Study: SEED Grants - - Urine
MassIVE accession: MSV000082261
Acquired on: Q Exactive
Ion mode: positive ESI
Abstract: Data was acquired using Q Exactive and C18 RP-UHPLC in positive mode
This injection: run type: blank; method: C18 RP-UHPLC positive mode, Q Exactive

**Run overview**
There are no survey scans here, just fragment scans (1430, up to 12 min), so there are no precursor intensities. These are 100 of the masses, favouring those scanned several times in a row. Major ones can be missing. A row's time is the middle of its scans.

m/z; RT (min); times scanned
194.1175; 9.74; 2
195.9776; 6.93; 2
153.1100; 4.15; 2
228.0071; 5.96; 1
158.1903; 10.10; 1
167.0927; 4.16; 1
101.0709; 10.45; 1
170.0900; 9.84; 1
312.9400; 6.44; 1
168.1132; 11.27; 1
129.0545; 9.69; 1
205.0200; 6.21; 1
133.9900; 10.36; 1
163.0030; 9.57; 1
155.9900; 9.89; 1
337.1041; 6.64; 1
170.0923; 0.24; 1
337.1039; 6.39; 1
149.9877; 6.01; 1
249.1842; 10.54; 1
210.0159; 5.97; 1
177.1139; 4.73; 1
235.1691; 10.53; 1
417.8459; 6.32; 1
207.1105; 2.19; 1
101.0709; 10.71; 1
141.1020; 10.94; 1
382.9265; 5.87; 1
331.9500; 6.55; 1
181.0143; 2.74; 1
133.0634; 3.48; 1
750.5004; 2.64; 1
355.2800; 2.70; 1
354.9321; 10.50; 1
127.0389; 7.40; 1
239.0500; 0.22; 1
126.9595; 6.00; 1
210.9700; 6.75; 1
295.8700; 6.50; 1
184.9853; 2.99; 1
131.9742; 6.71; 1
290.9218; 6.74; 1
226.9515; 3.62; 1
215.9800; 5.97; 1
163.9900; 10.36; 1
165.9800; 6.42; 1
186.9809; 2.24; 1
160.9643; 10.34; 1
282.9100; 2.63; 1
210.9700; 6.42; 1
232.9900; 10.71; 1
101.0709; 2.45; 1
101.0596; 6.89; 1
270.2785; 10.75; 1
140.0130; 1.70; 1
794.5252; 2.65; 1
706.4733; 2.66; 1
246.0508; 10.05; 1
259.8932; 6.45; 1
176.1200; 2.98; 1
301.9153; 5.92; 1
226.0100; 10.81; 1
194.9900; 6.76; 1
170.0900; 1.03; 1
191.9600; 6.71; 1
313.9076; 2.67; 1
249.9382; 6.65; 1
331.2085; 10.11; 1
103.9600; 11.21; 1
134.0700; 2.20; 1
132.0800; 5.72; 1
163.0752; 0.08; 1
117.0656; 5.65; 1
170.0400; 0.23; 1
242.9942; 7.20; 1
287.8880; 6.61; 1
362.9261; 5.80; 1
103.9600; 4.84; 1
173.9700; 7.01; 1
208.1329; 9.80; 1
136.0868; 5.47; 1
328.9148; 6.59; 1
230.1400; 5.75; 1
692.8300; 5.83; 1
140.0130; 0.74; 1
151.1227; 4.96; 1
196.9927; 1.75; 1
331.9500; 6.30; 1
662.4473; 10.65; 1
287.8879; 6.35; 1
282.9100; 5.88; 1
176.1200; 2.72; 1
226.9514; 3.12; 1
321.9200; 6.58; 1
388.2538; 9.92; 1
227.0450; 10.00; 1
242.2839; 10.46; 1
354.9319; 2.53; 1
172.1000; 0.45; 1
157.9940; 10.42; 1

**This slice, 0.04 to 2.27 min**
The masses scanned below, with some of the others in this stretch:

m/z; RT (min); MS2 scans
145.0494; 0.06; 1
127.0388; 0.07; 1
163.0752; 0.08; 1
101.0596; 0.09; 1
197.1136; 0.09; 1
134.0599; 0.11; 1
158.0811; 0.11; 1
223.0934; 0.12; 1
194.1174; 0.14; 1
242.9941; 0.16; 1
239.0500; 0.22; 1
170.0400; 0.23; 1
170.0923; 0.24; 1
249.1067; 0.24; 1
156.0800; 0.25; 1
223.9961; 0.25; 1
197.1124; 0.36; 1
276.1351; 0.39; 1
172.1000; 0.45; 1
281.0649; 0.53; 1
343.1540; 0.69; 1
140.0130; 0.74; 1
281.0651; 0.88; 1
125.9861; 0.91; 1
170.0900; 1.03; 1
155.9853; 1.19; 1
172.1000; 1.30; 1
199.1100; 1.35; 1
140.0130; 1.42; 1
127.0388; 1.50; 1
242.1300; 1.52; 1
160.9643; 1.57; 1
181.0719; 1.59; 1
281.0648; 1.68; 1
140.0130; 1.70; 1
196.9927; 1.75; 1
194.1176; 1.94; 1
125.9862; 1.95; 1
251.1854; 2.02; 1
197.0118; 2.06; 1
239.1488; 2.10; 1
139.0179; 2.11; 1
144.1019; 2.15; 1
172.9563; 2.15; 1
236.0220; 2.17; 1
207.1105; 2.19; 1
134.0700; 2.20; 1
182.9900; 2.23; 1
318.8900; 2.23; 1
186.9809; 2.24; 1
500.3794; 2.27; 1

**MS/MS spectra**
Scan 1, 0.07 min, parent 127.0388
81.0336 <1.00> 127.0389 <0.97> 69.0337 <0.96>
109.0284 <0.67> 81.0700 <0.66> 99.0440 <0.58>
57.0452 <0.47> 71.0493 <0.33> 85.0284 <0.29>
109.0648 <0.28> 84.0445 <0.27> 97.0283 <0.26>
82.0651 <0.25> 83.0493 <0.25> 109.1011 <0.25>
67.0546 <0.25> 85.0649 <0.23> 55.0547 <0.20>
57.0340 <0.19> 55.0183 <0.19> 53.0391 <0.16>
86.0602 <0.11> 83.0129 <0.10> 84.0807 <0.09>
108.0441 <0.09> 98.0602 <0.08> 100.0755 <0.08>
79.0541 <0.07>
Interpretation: The ion is C6H7O3+.
Fragment ions:
  127.0389 = C6H7O3+ precursor
  109.0284 = C6H5O2+ (H2O lost)
  99.0440 = C5H7O2+ (CO lost)
  97.0283 = C5H5O2+ (CH2O lost)
  85.0284 = C4H5O2+ (C2H2O lost)
  83.0493 = C5H7O+ (CO2 lost)
  83.0129 = C4H3O2+ (C2H4O lost)
  81.0336 = C5H5O+ (CH2O2 lost)
  71.0493 = C4H7O+ (C2O2 lost)
  69.0337 = C4H5O+ (C2H2O2 lost)
  57.0340 = C3H5O+ (C3H2O2 lost)
  55.0547 = C4H7+ (C2O3 lost)
  55.0183 = C3H3O+ (C3H4O2 lost)
  53.0391 = C4H5+ (C2H2O3 lost)

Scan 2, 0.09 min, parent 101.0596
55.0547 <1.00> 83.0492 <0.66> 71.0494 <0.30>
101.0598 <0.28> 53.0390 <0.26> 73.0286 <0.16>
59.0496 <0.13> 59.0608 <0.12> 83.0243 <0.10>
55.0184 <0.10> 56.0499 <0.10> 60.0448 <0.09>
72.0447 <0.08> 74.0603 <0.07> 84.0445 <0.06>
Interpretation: C5H9O2+; most likely C5H8O2 as [M+H]+. No structure assigned. Class: Lactones.
Fragment ions:
  101.0598 = C5H9O2+ precursor
  83.0492 = C5H7O+ (H2O lost)
  73.0286 = C3H5O2+ (C2H4 lost)
  71.0494 = C4H7O+ (CH2O lost)
  59.0496 = C3H7O+ (C2H2O lost)
  55.0547 = C4H7+ (CH2O2 lost)
  55.0184 = C3H3O+ (C2H6O lost)
  53.0390 = C4H5+ (CH4O2 lost)
Candidates for C5H8O2 [M+H]+, with the chance of each:
  5-valerolactone, O=C1CCCCO1 (0.46)
  pent-2-enoic acid, CCC=CC(=O)O (0.09)
  4-ethyloxetan-2-one, CCC1CC(=O)O1 (0.05)
  not listed (0.40)

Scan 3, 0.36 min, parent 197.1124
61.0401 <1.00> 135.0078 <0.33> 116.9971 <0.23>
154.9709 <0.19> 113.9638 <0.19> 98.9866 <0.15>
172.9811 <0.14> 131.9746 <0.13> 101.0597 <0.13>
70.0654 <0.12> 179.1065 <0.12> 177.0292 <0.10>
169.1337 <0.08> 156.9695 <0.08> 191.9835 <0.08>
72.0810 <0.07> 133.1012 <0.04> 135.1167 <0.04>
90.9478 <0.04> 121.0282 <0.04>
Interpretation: Low-mass fragments fit 72.0810 C4H10N+, 70.0654 C4H8N+.

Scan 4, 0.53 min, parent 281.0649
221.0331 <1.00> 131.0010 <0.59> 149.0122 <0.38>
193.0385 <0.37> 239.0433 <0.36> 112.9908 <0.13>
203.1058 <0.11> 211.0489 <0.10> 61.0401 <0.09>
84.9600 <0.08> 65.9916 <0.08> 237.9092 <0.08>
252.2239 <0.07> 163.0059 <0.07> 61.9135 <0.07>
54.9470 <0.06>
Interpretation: Reads as metal adduct ion.

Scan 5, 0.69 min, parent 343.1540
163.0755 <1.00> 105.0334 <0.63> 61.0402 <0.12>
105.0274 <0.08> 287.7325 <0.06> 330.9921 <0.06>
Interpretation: C20H23O5+; most likely C20H22O5 as [M+H]+. No structure assigned. Class: Benzene and substituted derivatives.
Fragment ions:
  163.0755 = C10H11O2+
  105.0334 = C7H5O+

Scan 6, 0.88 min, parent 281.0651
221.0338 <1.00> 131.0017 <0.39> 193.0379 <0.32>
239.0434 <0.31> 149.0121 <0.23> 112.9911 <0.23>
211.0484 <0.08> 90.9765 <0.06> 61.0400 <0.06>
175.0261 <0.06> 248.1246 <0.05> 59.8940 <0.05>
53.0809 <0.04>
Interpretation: Reads as metal adduct ion.

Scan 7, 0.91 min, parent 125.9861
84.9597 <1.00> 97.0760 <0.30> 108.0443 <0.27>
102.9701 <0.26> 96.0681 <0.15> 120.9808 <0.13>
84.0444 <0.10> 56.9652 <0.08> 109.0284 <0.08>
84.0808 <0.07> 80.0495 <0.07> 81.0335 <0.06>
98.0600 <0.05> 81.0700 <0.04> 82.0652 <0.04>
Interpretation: Not annotated.

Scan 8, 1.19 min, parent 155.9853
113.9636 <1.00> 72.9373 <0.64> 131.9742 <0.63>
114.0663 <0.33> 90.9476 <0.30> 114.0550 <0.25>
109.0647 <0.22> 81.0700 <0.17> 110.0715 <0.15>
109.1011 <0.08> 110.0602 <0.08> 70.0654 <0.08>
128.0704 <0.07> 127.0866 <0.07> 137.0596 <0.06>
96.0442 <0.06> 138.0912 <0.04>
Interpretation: Probably not a sample metabolite as such: iron adduct ion, FeC3H6N3O+.

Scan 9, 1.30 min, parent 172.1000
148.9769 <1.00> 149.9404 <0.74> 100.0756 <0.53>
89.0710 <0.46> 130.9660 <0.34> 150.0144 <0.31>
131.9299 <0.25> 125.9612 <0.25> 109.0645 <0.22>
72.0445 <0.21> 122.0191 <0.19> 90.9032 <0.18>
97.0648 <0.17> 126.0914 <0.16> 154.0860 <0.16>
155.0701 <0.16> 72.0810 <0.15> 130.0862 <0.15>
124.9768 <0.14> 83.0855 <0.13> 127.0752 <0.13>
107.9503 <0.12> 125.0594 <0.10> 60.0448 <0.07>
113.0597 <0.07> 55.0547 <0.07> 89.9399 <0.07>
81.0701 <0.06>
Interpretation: No annotation.

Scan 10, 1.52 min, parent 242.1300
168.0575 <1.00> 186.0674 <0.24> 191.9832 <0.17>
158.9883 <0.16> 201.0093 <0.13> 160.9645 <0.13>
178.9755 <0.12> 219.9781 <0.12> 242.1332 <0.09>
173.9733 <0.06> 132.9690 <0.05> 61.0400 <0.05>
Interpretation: Likely threo-Dihydrobupropion, CC(NC(C)(C)C)C(O)c1cccc(Cl)c1 or a close isomer (C13H20ClNO, [M+H]+). Class: Benzene and substituted derivatives.
Fragment ions:
  242.1332 = C13H21ClNO+ precursor
  186.0674 = C9H13ClNO+ (C4H8 lost)
  168.0575 = C9H11ClN+ (C4H10O lost)
Candidates for C13H20ClNO [M+H]+, with the chance of each:
  threo-Dihydrobupropion, CC(NC(C)(C)C)C(O)c1cccc(Cl)c1 (0.36)
  not listed (0.64)

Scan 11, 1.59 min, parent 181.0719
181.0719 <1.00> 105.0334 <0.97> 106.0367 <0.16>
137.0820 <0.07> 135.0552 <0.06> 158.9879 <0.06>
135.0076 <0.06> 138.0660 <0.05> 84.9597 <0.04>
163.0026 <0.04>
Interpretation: The ion is C7H9N4O2+.

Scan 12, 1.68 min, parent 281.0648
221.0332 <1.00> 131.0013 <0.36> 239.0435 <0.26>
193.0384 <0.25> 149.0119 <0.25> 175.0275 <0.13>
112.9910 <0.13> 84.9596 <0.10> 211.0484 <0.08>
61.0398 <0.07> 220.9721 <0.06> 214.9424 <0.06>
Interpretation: Reads as metal adduct ion.

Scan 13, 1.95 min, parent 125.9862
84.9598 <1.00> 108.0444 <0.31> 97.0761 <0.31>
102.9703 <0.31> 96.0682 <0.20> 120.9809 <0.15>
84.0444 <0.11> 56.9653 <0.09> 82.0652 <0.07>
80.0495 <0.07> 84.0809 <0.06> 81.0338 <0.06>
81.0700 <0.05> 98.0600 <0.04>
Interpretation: Probably not a sample metabolite as such: calcium adduct ion, CaC3H4NO2+.

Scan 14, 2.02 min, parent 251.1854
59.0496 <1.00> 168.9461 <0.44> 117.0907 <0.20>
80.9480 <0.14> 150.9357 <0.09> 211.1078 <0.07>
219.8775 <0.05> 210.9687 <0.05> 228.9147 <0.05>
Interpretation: C12H27O5+; most likely C12H26O5 as [M+H]+. No structure assigned. Class: Organooxygen compounds.
Fragment ions:
  117.0907 = C6H13O2+
  59.0496 = C3H7O+
Candidates for C12H26O5 [M+H]+, with the chance of each:
  Tetrapropylene glycol, CC(O)COC(C)COC(C)COC(C)CO (0.29)
  CC(O)COC(C)COCC(C)OCC(C)O (0.04)
  not listed (0.67)

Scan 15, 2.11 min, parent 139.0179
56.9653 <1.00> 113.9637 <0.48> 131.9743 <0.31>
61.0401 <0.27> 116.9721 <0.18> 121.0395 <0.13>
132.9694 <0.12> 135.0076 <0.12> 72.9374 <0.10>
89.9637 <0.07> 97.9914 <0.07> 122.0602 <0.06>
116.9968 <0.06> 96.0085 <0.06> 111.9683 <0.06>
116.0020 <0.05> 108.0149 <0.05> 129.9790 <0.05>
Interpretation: Reads as inorganic or metal-containing ion. This scan alone may not settle the call.

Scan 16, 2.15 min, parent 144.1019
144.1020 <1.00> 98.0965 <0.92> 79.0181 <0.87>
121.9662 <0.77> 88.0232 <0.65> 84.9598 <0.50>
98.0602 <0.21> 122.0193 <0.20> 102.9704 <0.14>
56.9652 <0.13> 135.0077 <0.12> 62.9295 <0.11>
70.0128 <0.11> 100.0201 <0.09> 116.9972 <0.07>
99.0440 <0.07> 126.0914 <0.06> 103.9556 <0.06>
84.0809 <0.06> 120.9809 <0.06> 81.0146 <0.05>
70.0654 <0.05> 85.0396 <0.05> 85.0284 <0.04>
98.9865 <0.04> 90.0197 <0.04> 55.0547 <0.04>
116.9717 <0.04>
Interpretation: The ion is C7H14NO2+.

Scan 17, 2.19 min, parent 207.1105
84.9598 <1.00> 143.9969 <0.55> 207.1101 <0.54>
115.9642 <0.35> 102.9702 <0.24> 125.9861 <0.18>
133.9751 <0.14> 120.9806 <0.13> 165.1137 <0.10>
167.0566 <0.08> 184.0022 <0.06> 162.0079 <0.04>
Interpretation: Best ion formula, uncertain: C9H16N2NaO2+. Another ion of the same compound would help confirm this. Some main peaks are unassigned, so the spectrum may be mixed.

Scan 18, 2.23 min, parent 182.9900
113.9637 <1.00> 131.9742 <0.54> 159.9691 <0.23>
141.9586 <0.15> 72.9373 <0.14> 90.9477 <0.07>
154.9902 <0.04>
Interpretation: Reads as inorganic or metal-containing ion.

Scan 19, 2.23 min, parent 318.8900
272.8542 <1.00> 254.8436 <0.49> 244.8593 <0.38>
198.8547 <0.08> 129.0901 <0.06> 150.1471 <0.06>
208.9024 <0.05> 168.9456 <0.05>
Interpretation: Reads as inorganic or metal-containing ion.

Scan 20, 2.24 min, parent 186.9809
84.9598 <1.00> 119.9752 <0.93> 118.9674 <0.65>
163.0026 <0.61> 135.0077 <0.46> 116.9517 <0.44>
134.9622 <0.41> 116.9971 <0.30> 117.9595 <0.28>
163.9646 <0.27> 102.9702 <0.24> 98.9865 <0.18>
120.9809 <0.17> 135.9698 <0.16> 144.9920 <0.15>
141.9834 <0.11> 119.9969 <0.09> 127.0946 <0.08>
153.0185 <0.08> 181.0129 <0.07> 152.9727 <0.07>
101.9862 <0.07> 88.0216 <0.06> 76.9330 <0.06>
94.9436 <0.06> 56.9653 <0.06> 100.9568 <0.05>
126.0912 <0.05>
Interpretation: Reads as inorganic or metal-containing ion.

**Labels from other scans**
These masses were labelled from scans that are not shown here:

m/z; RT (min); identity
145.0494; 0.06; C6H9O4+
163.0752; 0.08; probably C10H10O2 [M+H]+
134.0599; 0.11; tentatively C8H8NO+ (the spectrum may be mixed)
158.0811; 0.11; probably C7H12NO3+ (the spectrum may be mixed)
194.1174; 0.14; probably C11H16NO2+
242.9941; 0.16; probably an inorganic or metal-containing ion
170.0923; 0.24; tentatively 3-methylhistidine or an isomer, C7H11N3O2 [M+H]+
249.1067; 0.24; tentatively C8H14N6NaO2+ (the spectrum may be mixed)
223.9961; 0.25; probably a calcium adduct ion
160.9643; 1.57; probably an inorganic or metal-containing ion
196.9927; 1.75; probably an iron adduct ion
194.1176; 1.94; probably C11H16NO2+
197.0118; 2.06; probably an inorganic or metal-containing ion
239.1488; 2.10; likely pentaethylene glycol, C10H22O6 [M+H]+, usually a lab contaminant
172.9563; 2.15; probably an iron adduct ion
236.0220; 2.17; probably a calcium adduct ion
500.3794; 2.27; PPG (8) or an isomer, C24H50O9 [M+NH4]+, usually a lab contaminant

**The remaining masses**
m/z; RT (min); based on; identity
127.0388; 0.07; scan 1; C6H7O3+
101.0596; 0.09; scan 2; probably C5H8O2 [M+H]+
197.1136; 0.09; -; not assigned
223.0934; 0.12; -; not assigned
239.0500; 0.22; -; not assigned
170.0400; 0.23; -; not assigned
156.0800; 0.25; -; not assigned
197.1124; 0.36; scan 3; not assigned
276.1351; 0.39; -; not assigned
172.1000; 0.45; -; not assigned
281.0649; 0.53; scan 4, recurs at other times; probably a metal adduct ion (perhaps background, or a peak's tail)
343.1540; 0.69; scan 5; probably C20H22O5 [M+H]+
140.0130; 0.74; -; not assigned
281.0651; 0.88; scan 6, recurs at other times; probably a metal adduct ion (perhaps background, or a peak's tail)
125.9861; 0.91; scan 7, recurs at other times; not assigned (perhaps background, or a peak's tail)
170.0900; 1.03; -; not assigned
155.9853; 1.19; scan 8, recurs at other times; probably an iron adduct ion (perhaps background, or a peak's tail)
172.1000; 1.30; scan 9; not assigned
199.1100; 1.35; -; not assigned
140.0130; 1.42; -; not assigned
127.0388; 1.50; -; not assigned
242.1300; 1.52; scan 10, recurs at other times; likely threo-Dihydrobupropion or an isomer, C13H20ClNO [M+H]+ (perhaps background, or a peak's tail)
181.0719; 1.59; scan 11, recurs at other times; probably C7H9N4O2+ (perhaps background, or a peak's tail)
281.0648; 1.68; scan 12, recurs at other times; probably a metal adduct ion (perhaps background, or a peak's tail)
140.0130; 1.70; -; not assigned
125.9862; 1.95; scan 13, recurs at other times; probably a calcium adduct ion (perhaps background, or a peak's tail)
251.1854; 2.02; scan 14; probably C12H26O5 [M+H]+
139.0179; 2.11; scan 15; probably an inorganic or metal-containing ion
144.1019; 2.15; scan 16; probably C7H14NO2+
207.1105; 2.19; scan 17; tentatively C9H16N2NaO2+ (the spectrum may be mixed)
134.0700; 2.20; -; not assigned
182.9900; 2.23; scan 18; probably an inorganic or metal-containing ion
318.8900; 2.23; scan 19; probably an inorganic or metal-containing ion
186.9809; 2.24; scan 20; probably an inorganic or metal-containing ion